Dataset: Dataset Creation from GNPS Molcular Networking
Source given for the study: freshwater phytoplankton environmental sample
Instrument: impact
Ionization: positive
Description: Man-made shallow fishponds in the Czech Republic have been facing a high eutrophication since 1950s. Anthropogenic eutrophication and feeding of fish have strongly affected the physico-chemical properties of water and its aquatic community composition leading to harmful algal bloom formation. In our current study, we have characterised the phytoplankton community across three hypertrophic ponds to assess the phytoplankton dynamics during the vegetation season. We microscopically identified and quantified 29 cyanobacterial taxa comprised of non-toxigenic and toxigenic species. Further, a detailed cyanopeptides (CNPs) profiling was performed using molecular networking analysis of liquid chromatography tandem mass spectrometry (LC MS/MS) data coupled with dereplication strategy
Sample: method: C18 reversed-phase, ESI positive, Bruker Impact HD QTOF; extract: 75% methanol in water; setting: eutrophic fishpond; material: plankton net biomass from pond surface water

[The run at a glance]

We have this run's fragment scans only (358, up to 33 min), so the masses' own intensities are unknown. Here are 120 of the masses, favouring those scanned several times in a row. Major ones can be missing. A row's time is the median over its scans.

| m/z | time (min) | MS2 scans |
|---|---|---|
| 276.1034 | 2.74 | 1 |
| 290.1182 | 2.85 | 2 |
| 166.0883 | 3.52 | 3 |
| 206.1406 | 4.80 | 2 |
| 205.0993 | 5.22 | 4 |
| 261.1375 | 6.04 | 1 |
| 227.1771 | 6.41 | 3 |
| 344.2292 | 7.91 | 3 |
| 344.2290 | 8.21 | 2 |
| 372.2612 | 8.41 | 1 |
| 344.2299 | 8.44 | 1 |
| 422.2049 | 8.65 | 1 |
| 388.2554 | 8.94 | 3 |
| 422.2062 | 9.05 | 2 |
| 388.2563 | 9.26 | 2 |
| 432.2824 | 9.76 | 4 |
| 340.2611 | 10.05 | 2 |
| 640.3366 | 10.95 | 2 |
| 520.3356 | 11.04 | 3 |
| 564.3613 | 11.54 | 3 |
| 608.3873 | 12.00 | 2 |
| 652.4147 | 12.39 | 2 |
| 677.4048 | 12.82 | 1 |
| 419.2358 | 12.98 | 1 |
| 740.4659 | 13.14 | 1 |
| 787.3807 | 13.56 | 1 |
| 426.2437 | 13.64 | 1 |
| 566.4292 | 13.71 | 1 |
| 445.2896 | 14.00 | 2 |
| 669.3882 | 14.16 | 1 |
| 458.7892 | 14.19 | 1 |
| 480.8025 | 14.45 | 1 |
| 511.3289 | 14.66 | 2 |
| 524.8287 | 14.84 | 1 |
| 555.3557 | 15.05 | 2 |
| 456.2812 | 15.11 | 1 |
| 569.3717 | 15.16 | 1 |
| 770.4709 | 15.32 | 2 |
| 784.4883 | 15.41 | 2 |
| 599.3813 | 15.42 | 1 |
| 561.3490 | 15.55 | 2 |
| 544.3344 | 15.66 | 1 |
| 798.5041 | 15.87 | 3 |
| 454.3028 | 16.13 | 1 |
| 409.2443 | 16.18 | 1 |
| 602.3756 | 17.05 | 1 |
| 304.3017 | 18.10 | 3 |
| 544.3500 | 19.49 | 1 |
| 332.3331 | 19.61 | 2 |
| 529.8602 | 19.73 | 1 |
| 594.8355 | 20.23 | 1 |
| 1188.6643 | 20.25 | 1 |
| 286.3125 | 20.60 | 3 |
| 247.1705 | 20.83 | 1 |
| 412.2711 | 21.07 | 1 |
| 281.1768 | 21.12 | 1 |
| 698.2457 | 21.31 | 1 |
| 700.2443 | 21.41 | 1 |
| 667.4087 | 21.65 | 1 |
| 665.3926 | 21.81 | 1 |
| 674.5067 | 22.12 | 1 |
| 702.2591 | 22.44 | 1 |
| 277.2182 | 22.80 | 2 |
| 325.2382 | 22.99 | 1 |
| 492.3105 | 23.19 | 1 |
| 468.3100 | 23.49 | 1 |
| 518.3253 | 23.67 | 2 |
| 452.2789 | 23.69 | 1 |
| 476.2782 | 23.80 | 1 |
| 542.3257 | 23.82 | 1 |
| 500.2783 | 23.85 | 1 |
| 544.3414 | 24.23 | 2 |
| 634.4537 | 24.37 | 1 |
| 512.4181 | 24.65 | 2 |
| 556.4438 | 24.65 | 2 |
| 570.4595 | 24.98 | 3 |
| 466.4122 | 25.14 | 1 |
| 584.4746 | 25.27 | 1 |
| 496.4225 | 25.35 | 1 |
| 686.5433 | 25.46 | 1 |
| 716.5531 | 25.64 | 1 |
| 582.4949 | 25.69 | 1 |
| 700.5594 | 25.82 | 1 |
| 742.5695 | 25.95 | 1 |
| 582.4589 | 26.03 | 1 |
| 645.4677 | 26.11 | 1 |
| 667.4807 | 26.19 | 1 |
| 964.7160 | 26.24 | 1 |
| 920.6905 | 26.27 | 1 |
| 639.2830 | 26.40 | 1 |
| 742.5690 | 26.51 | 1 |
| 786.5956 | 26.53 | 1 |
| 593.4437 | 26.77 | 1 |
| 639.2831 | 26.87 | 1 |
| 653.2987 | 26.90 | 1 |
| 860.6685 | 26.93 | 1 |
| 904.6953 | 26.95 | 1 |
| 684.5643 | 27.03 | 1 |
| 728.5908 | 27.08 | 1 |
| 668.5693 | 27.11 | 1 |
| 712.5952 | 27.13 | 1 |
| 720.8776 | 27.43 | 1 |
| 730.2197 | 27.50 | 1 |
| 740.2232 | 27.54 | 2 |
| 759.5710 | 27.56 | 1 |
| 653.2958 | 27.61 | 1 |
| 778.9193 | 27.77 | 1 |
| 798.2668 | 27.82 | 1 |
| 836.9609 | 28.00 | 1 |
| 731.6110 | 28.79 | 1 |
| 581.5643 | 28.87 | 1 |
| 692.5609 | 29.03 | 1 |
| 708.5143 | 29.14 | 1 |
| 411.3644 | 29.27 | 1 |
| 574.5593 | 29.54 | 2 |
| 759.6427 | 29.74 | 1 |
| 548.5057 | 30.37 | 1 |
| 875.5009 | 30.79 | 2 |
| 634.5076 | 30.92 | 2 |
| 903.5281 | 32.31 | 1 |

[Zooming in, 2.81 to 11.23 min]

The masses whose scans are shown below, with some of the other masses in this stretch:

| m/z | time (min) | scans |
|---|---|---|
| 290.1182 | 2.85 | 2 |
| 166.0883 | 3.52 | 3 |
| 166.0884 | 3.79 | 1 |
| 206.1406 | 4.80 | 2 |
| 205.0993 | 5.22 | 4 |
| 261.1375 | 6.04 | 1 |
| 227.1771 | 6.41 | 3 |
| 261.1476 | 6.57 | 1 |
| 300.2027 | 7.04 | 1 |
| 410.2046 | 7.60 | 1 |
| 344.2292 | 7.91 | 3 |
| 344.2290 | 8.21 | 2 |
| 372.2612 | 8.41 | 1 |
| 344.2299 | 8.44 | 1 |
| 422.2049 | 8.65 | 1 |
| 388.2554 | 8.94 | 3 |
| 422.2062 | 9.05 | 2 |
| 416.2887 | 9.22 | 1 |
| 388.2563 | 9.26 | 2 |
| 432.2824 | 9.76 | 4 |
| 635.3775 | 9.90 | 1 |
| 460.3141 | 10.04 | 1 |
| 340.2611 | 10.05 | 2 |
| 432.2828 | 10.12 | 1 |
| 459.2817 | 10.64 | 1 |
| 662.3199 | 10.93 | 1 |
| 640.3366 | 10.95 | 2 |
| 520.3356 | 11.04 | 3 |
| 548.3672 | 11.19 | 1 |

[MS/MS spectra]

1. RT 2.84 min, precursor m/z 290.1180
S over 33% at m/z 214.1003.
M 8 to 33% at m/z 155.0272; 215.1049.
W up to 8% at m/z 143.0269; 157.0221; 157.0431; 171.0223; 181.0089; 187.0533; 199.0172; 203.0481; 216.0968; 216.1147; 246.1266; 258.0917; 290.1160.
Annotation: Candidate ion formulas, none certain: C11H20N3O4S+, score 0.59. If right, neutral C11H19N3O4S, [M+H]+. Assuming C11H20N3O4S+: fragments: 258.0917 C10H16N3O3S+, 216.0968 C8H14N3O4+, 214.1003 C9H16N3OS+, 187.0533 C7H11N2O2S+, 171.0223 C6H7N2O2S+, 155.0272 C6H7N2OS+.

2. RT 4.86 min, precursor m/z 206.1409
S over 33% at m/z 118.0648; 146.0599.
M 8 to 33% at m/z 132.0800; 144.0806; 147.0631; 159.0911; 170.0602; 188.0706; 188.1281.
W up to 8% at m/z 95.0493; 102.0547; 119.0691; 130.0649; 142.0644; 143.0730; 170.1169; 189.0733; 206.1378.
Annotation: Ion formula probably C9H20NO4+. This scan alone may not settle the call. Much of the strong signal is not assigned to this ion.

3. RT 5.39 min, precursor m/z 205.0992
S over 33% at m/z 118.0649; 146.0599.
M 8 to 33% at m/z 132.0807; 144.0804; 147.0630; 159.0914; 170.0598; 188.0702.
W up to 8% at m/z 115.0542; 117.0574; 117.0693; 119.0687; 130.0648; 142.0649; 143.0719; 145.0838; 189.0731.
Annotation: C11H12N2O2, seen as [M+H]+. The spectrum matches Tryptophan, NC(Cc1c[nH]c2ccccc12)C(=O)O (MSI level 2). Belongs to Indoles and derivatives.
Peaks: 188.0702 = C11H10NO2+ (loss of NH3) | 170.0598 = C11H8NO+ (loss of H2O + NH3) | 159.0914 = C10H11N2+ tryptophan immonium | 146.0599 = C9H8NO+ (loss of C2H5NO) | 144.0804 = C10H10N+ (loss of CH3NO2) | 142.0649 = C10H8N+ (loss of CH5NO2) | 132.0807 = C9H10N+ (loss of C2H3NO2) | 130.0648 = C9H8N+ indolylmethyl (quinolinium) | 118.0649 = C8H8N+ (loss of C3H5NO2) | 117.0693 = C9H9+ (loss of C2H4N2O2) | 115.0542 = C9H7+ (loss of C2H6N2O2)

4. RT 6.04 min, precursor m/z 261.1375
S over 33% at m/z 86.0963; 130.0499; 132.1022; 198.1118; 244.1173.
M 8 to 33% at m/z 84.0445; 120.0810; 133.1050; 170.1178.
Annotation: Low-mass fragments fit 170.1178 C9H16NO2+, 132.1022 C6H14NO2+, 120.0810 C8H10N+, 86.0963 C5H12N+, 84.0445 C4H6NO+. Often a marker: 86.0963 (leucine or isoleucine immonium), 84.0445 (glutamate or glutamine fragment); isomers are possible.

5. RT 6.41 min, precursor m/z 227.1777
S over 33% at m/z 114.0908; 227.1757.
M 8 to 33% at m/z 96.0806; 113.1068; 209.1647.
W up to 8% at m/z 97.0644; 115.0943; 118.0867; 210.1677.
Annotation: The ion is C12H23N2O2+.
Peaks: 227.1757 = C12H23N2O2+ precursor | 209.1647 = C12H21N2O+ (loss of H2O) | 118.0867 = C5H12NO2+ | 114.0908 = C6H12NO+ | 113.1068 = C6H13N2+ | 97.0644 = C6H9O+ | 96.0806 = C6H10N+

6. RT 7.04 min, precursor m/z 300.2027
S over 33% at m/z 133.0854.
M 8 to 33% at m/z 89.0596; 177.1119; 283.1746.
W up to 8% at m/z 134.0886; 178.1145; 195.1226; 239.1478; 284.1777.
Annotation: Best structure, with high confidence: Hexaethylene glycol, OCCOCCOCCOCCOCCOCCO (C12H26O7, [M+NH4]+). Class: Organooxygen compounds.
Peaks: 283.1746 = C12H27O7+ (loss of NH3) | 239.1478 = C10H23O6+ (loss of C2H7NO) | 195.1226 = C8H19O5+ | 89.0596 = C4H9O2+
Structure candidates for C12H26O7 [M+NH4]+, most likely first: Hexaethylene glycol, OCCOCCOCCOCCOCCOCCO 97% | something else 3%

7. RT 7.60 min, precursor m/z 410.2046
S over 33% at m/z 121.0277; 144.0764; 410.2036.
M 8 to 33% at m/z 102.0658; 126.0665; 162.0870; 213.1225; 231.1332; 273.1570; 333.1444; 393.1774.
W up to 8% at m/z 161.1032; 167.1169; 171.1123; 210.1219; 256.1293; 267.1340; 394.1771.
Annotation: Ion C18H28N5O6+, likely [M+H]+ of C18H27N5O6; structure open.
Peaks: 410.2036 = C18H28N5O6+ precursor | 393.1774 = C18H25N4O6+ (loss of NH3) | 333.1444 = C17H21N2O5+ (loss of CH7N3O) | 267.1340 = C13H19N2O4+ | 256.1293 = C11H18N3O4+ | 231.1332 = C10H19N2O4+ | 213.1225 = C10H17N2O3+ | 210.1219 = C10H16N3O2+ | 171.1123 = C8H15N2O2+ | 167.1169 = C9H15N2O+ | 162.0870 = C5H12N3O3+ | 161.1032 = C5H13N4O2+ | 144.0764 = C5H10N3O2+ | 126.0665 = C5H8N3O+ | 121.0277 = C7H5O2+ | 102.0658 = C3H8N3O+

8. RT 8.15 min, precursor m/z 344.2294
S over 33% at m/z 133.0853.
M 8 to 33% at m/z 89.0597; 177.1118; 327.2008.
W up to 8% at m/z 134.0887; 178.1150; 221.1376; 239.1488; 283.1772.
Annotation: Best structure, with high confidence: heptaethylene glycol, OCCOCCOCCOCCOCCOCCOCCO (C14H30O8, [M+NH4]+). Class: Organooxygen compounds.
Peaks: 327.2008 = C14H31O8+ (loss of NH3) | 177.1118 = C8H17O4+ | 89.0597 = C4H9O2+
Structure candidates for C14H30O8 [M+NH4]+, most likely first: heptaethylene glycol, OCCOCCOCCOCCOCCOCCOCCO 94% | something else 6%

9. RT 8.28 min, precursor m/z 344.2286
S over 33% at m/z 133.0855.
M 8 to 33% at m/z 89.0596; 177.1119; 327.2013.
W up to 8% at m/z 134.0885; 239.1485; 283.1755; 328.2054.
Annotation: Best structure, with high confidence: heptaethylene glycol, OCCOCCOCCOCCOCCOCCOCCO (C14H30O8, [M+NH4]+). Class: Organooxygen compounds.
Peaks: 327.2013 = C14H31O8+ (loss of NH3) | 177.1119 = C8H17O4+ | 89.0596 = C4H9O2+
Structure candidates for C14H30O8 [M+NH4]+, most likely first: heptaethylene glycol, OCCOCCOCCOCCOCCOCCOCCO 94% | something else 6%

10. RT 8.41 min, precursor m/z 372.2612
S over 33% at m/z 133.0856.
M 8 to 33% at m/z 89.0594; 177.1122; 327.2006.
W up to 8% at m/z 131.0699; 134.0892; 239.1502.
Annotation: Ion C16H38NO8+, likely [M+NH4]+ of C16H34O8; structure open. Class: Organooxygen compounds.
Peaks: 327.2006 = C14H31O8+ (loss of C2H7N) | 177.1122 = C8H17O4+ | 131.0699 = C6H11O3+ | 89.0594 = C4H9O2+

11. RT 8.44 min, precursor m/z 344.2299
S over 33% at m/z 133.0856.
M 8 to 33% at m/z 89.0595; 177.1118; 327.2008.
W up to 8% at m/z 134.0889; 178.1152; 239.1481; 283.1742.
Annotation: Best structure, with high confidence: heptaethylene glycol, OCCOCCOCCOCCOCCOCCOCCO (C14H30O8, [M+NH4]+). Class: Organooxygen compounds.
Peaks: 327.2008 = C14H31O8+ (loss of NH3) | 177.1118 = C8H17O4+ | 89.0595 = C4H9O2+
Structure candidates for C14H30O8 [M+NH4]+, most likely first: heptaethylene glycol, OCCOCCOCCOCCOCCOCCOCCO 94% | something else 6%

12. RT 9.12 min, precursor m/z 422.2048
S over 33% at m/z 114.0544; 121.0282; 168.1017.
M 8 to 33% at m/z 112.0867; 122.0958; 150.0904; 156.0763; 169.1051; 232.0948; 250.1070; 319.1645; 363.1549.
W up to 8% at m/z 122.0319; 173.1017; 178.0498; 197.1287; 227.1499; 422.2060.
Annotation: Low-mass fragments fit 122.0958 C8H12N+, 114.0544 C5H8NO2+.

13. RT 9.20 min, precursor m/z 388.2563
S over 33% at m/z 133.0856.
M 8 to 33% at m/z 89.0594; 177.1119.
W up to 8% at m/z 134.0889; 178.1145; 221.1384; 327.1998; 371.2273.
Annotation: [M+NH4]+ of C16H34O9, probably Octaethylene glycol, OCCOCCOCCOCCOCCOCCOCCOCCO. Class: Organooxygen compounds.
Peaks: 371.2273 = C16H35O9+ (loss of NH3) | 177.1119 = C8H17O4+ | 89.0594 = C4H9O2+
Structure candidates for C16H34O9 [M+NH4]+, most likely first: Octaethylene glycol, OCCOCCOCCOCCOCCOCCOCCOCCO 87% | something else 13%

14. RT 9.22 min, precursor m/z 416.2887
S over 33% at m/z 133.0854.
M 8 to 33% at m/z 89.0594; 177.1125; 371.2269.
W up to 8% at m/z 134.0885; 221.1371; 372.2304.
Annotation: Ion C18H42NO9+, likely [M+NH4]+ of C18H38O9; structure open. Class: Organooxygen compounds.
Peaks: 371.2269 = C16H35O9+ (loss of C2H7N) | 221.1371 = C10H21O5+ | 177.1125 = C8H17O4+ | 89.0594 = C4H9O2+
Structure candidates for C18H38O9 [M+NH4]+, most likely first: 3,6,9,12,15,18,21,24-octaoxahexacosan-1-ol, CCOCCOCCOCCOCCOCCOCCOCCOCCO 41% | something else 59%

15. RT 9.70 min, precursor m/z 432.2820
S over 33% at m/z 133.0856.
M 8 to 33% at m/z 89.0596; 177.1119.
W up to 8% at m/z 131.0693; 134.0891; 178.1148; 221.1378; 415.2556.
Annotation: Best structure, with high confidence: Nonaethylene glycol, OCCOCCOCCOCCOCCOCCOCCOCCOCCO (C18H38O10, [M+NH4]+). Class: Organooxygen compounds.
Peaks: 177.1119 = C8H17O4+ | 89.0596 = C4H9O2+
Structure candidates for C18H38O10 [M+NH4]+, most likely first: Nonaethylene glycol, OCCOCCOCCOCCOCCOCCOCCOCCOCCO 90% | something else 10%

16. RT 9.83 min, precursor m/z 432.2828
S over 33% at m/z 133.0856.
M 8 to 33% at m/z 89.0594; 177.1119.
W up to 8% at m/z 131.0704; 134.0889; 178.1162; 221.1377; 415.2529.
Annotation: Best structure, with high confidence: Nonaethylene glycol, OCCOCCOCCOCCOCCOCCOCCOCCOCCO (C18H38O10, [M+NH4]+). Class: Organooxygen compounds.
Peaks: 415.2529 = C18H39O10+ (loss of NH3) | 177.1119 = C8H17O4+ | 89.0594 = C4H9O2+
Structure candidates for C18H38O10 [M+NH4]+, most likely first: Nonaethylene glycol, OCCOCCOCCOCCOCCOCCOCCOCCOCCO 90% | something else 10%

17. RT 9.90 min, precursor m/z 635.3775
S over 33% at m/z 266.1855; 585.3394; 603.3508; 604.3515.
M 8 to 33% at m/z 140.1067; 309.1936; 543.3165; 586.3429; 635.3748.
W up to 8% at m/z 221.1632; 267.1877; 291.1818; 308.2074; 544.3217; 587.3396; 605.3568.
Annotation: Ion formula probably C31H51N6O8+.
Peaks: 635.3748 = C31H51N6O8+ precursor | 603.3508 = C30H47N6O7+ (loss of CH4O) | 585.3394 = C30H45N6O6+ | 543.3165 = C29H43N4O6+ (loss of C2H8N2O2) | 291.1818 = C15H23N4O2+ | 266.1855 = C14H24N3O2+ | 140.1067 = C8H14NO+

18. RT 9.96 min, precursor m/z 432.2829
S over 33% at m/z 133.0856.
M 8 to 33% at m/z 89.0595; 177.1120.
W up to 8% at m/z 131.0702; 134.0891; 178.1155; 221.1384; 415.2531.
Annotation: Best structure, with high confidence: Nonaethylene glycol, OCCOCCOCCOCCOCCOCCOCCOCCOCCO (C18H38O10, [M+NH4]+). Class: Organooxygen compounds.
Peaks: 415.2531 = C18H39O10+ (loss of NH3) | 177.1120 = C8H17O4+ | 89.0595 = C4H9O2+
Structure candidates for C18H38O10 [M+NH4]+, most likely first: Nonaethylene glycol, OCCOCCOCCOCCOCCOCCOCCOCCOCCO 90% | something else 10%

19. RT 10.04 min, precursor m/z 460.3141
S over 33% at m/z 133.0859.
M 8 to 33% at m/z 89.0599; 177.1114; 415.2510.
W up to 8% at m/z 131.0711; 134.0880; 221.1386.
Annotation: Tentatively PEG-10EO, CCOCCOCCOCCOCCOCCOCCOCCOCCOCCO (C20H42O10, [M+NH4]+). Class: Organooxygen compounds.
Peaks: 415.2510 = C18H39O10+ (loss of C2H7N) | 221.1386 = C10H21O5+ | 177.1114 = C8H17O4+ | 89.0599 = C4H9O2+
Structure candidates for C20H42O10 [M+NH4]+, most likely first: PEG-10EO, CCOCCOCCOCCOCCOCCOCCOCCOCCOCCO 53% | something else 47%

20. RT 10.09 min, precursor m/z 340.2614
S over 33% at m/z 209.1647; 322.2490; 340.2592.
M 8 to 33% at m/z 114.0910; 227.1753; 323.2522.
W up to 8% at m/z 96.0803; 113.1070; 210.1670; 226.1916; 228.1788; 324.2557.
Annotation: [M+H]+ of C18H33N3O3, probably O=C1CCCCCNC(=O)CCCCCNC(=O)CCCCCN1. Class: Lactams.
Peaks: 340.2592 = C18H34N3O3+ precursor | 322.2490 = C18H32N3O2+ (loss of H2O) | 227.1753 = C12H23N2O2+ | 226.1916 = C12H24N3O+ | 209.1647 = C12H21N2O+ | 114.0910 = C6H12NO+ | 113.1070 = C6H13N2+ | 96.0803 = C6H10N+
Structure candidates for C18H33N3O3 [M+H]+, most likely first: O=C1CCCCCNC(=O)CCCCCNC(=O)CCCCCN1 75% | something else 25%

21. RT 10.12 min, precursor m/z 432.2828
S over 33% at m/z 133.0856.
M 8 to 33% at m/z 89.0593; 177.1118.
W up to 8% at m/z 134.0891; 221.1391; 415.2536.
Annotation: Best structure, with high confidence: Nonaethylene glycol, OCCOCCOCCOCCOCCOCCOCCOCCOCCO (C18H38O10, [M+NH4]+). Class: Organooxygen compounds.
Peaks: 415.2536 = C18H39O10+ (loss of NH3) | 177.1118 = C8H17O4+ | 89.0593 = C4H9O2+
Structure candidates for C18H38O10 [M+NH4]+, most likely first: Nonaethylene glycol, OCCOCCOCCOCCOCCOCCOCCOCCOCCO 90% | something else 10%

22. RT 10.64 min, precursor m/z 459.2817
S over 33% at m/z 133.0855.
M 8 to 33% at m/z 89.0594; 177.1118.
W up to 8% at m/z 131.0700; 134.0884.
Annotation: [M+H]+ of C20H42O11, probably decaethylene glycol, OCCOCCOCCOCCOCCOCCOCCOCCOCCOCCO. Class: Organooxygen compounds.
Peaks: 177.1118 = C8H17O4+ | 131.0700 = C6H11O3+ | 89.0594 = C4H9O2+
Structure candidates for C20H42O11 [M+H]+, most likely first: decaethylene glycol, OCCOCCOCCOCCOCCOCCOCCOCCOCCOCCO 80% | something else 20%

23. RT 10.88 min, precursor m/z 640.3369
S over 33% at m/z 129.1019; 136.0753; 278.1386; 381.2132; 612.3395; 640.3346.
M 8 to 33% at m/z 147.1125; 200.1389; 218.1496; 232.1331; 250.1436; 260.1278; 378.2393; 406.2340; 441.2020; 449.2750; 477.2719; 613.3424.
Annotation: Ion C33H46N5O8+, likely [M+H]+ of C33H45N5O8; structure open. Class: Peptidomimetics.
Peaks: 640.3346 = C33H46N5O8+ precursor | 612.3395 = C32H46N5O7+ (loss of CO) | 449.2750 = C23H37N4O5+ | 441.2020 = C24H29N2O6+ | 406.2340 = C21H32N3O5+ | 381.2132 = C18H29N4O5+ | 260.1278 = C15H18NO3+ | 250.1436 = C14H20NO3+ | 232.1331 = C14H18NO2+ | 218.1496 = C9H20N3O3+ | 200.1389 = C9H18N3O2+ | 147.1125 = C6H15N2O2+ | 136.0753 = C8H10NO+ | 129.1019 = C6H13N2O+
Structure candidates for C33H45N5O8 [M+H]+, most likely first: CC(C)CC1OC(=O)C(CCCCN)NC(=O)C(C)NC(=O)C(Cc2ccc(O)cc2)NC(=O)C(Cc2ccc(O)cc2)NC1=O (in silico) 23% | something else 77%

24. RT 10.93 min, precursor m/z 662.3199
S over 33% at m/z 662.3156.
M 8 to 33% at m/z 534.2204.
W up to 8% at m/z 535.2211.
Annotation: Appears at about the same time as scan 23, and together they fit one molecule, C33H45N5O8, as [M+H]+ there and [M+Na]+ here. That would make the ion C33H45N5NaO8+.

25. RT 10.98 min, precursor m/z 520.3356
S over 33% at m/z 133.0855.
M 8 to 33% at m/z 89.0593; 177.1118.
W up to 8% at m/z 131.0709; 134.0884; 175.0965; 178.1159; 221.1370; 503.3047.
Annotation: [M+NH4]+, C22H46O12, OCCOCCOCCOCCOCCOCCOCCOCCOCCOCCOCCO, undecaethylene glycol [level 2] Isomers are not excluded. Compound class: Organooxygen compounds.
Peaks: 503.3047 = C22H47O12+ (loss of NH3) | 221.1370 = C10H21O5+ | 177.1118 = C8H17O4+ | 175.0965 = C8H15O4+ | 131.0709 = C6H11O3+ | 89.0593 = C4H9O2+

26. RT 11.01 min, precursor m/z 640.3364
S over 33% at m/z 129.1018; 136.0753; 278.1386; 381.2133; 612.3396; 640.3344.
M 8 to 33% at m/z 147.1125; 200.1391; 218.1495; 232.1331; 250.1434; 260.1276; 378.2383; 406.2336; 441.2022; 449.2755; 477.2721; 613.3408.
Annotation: Ion C33H46N5O8+, likely [M+H]+ of C33H45N5O8; structure open. Class: Peptidomimetics.
Peaks: 640.3344 = C33H46N5O8+ precursor | 612.3396 = C32H46N5O7+ (loss of CO) | 449.2755 = C23H37N4O5+ | 441.2022 = C24H29N2O6+ | 406.2336 = C21H32N3O5+ | 381.2133 = C18H29N4O5+ | 378.2383 = C20H32N3O4+ | 260.1276 = C15H18NO3+ | 250.1434 = C14H20NO3+ | 232.1331 = C14H18NO2+ | 218.1495 = C9H20N3O3+ | 200.1391 = C9H18N3O2+ | 147.1125 = C6H15N2O2+ | 136.0753 = C8H10NO+ | 129.1018 = C6H13N2O+
Structure candidates for C33H45N5O8 [M+H]+, most likely first: CC(C)CC1OC(=O)C(CCCCN)NC(=O)C(C)NC(=O)C(Cc2ccc(O)cc2)NC(=O)C(Cc2ccc(O)cc2)NC1=O (in silico) 23% | something else 77%

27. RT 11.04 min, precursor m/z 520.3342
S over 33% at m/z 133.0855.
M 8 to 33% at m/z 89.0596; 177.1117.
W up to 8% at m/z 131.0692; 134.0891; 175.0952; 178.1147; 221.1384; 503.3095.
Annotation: Tentative: undecaethylene glycol (C22H46O12, [M+NH4]+), C(COCCOCCOCCOCCO)OCCOCCOCCOCCOCCOCCO, or a close isomer. Class: Organic oxygen compounds > Organooxygen compounds.
Peaks: 221.1384 = C10H21O5+ | 177.1117 = C8H17O4+ | 175.0952 = C8H15O4+ | 131.0692 = C6H11O3+ | 89.0596 = C4H9O2+

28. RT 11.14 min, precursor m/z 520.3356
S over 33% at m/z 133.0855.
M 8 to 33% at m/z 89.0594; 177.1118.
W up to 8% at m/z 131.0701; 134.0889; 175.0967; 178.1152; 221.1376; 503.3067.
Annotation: Putatively undecaethylene glycol (C22H46O12, [M+NH4]+): OCCOCCOCCOCCOCCOCCOCCOCCOCCOCCOCCO. Belongs to Organic oxygen compounds > Organooxygen compounds.
Peaks: 503.3067 = C22H47O12+ (loss of NH3) | 221.1376 = C10H21O5+ | 177.1118 = C8H17O4+ | 175.0967 = C8H15O4+ | 131.0701 = C6H11O3+ | 89.0594 = C4H9O2+

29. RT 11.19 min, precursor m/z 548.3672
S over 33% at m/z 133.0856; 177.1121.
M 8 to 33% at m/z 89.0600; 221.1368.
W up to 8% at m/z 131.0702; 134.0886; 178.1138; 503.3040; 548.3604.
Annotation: Ion C24H54NO12+, likely [M+NH4]+ of C24H50O12; structure open. Class: Organooxygen compounds.
Peaks: 548.3604 = C24H54NO12+ precursor | 503.3040 = C22H47O12+ (loss of C2H7N) | 221.1368 = C10H21O5+ | 177.1121 = C8H17O4+ | 131.0702 = C6H11O3+ | 89.0600 = C4H9O2+
Structure candidates for C24H50O12 [M+NH4]+, most likely first: CCOCCOCCOCCOCCOCCOCCOCCOCCOCCOCCOCCO (in silico) 13% | something else 87%

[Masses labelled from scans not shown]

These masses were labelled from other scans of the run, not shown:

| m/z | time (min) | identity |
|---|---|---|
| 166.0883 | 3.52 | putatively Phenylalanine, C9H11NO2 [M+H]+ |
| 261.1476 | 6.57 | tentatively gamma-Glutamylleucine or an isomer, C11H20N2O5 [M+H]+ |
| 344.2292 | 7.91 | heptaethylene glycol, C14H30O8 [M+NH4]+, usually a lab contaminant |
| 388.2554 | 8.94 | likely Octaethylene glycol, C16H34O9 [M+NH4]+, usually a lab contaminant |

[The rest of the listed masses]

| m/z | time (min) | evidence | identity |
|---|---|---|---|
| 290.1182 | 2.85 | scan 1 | unassigned |
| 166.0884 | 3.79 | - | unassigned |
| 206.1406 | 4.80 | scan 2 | tentatively C9H20NO4+ (the spectrum may be mixed) |
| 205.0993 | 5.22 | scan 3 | putatively Tryptophan, C11H12N2O2 [M+H]+ |
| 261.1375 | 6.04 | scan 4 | unassigned |
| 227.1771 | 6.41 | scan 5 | C12H23N2O2+ |
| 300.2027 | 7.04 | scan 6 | Hexaethylene glycol, C12H26O7 [M+NH4]+, usually a lab contaminant |
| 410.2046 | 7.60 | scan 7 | probably C18H27N5O6 [M+H]+ |
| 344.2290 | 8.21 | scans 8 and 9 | heptaethylene glycol, C14H30O8 [M+NH4]+, usually a lab contaminant |
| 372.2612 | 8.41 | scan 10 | probably C16H34O8 [M+NH4]+ |
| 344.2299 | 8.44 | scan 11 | heptaethylene glycol, C14H30O8 [M+NH4]+, usually a lab contaminant |
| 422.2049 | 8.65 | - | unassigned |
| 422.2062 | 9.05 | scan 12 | unassigned |
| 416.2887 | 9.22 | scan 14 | probably C18H38O9 [M+NH4]+ |
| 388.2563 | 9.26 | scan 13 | likely Octaethylene glycol, C16H34O9 [M+NH4]+, usually a lab contaminant |
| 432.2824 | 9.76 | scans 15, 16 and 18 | Nonaethylene glycol, C18H38O10 [M+NH4]+, usually a lab contaminant |
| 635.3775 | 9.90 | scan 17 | tentatively C31H51N6O8+ |
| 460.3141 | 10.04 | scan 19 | tentatively PEG-10EO, C20H42O10 [M+NH4]+, usually a lab contaminant |
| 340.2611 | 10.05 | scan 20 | likely O=C1CCCCCNC(=O)CCCCCNC(=O)CCCCCN1, C18H33N3O3 [M+H]+, usually a lab contaminant |
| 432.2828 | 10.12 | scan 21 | Nonaethylene glycol, C18H38O10 [M+NH4]+, usually a lab contaminant |
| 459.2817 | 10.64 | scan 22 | likely decaethylene glycol, C20H42O11 [M+H]+, usually a lab contaminant |
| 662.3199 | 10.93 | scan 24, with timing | probably [M+Na]+ of the molecule that gives 640.3366 (C33H45N5O8) |
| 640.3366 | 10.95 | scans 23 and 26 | probably C33H45N5O8 [M+H]+ |
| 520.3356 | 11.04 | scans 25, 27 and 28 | putatively undecaethylene glycol, C22H46O12 [M+NH4]+, usually a lab contaminant |
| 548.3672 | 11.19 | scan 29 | probably C24H50O12 [M+NH4]+ |

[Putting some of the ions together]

- At 10.95 min, 2 masses probably come from one molecule, C33H45N5O8: 640.3366 [M+H]+ and 662.3199 [M+Na]+.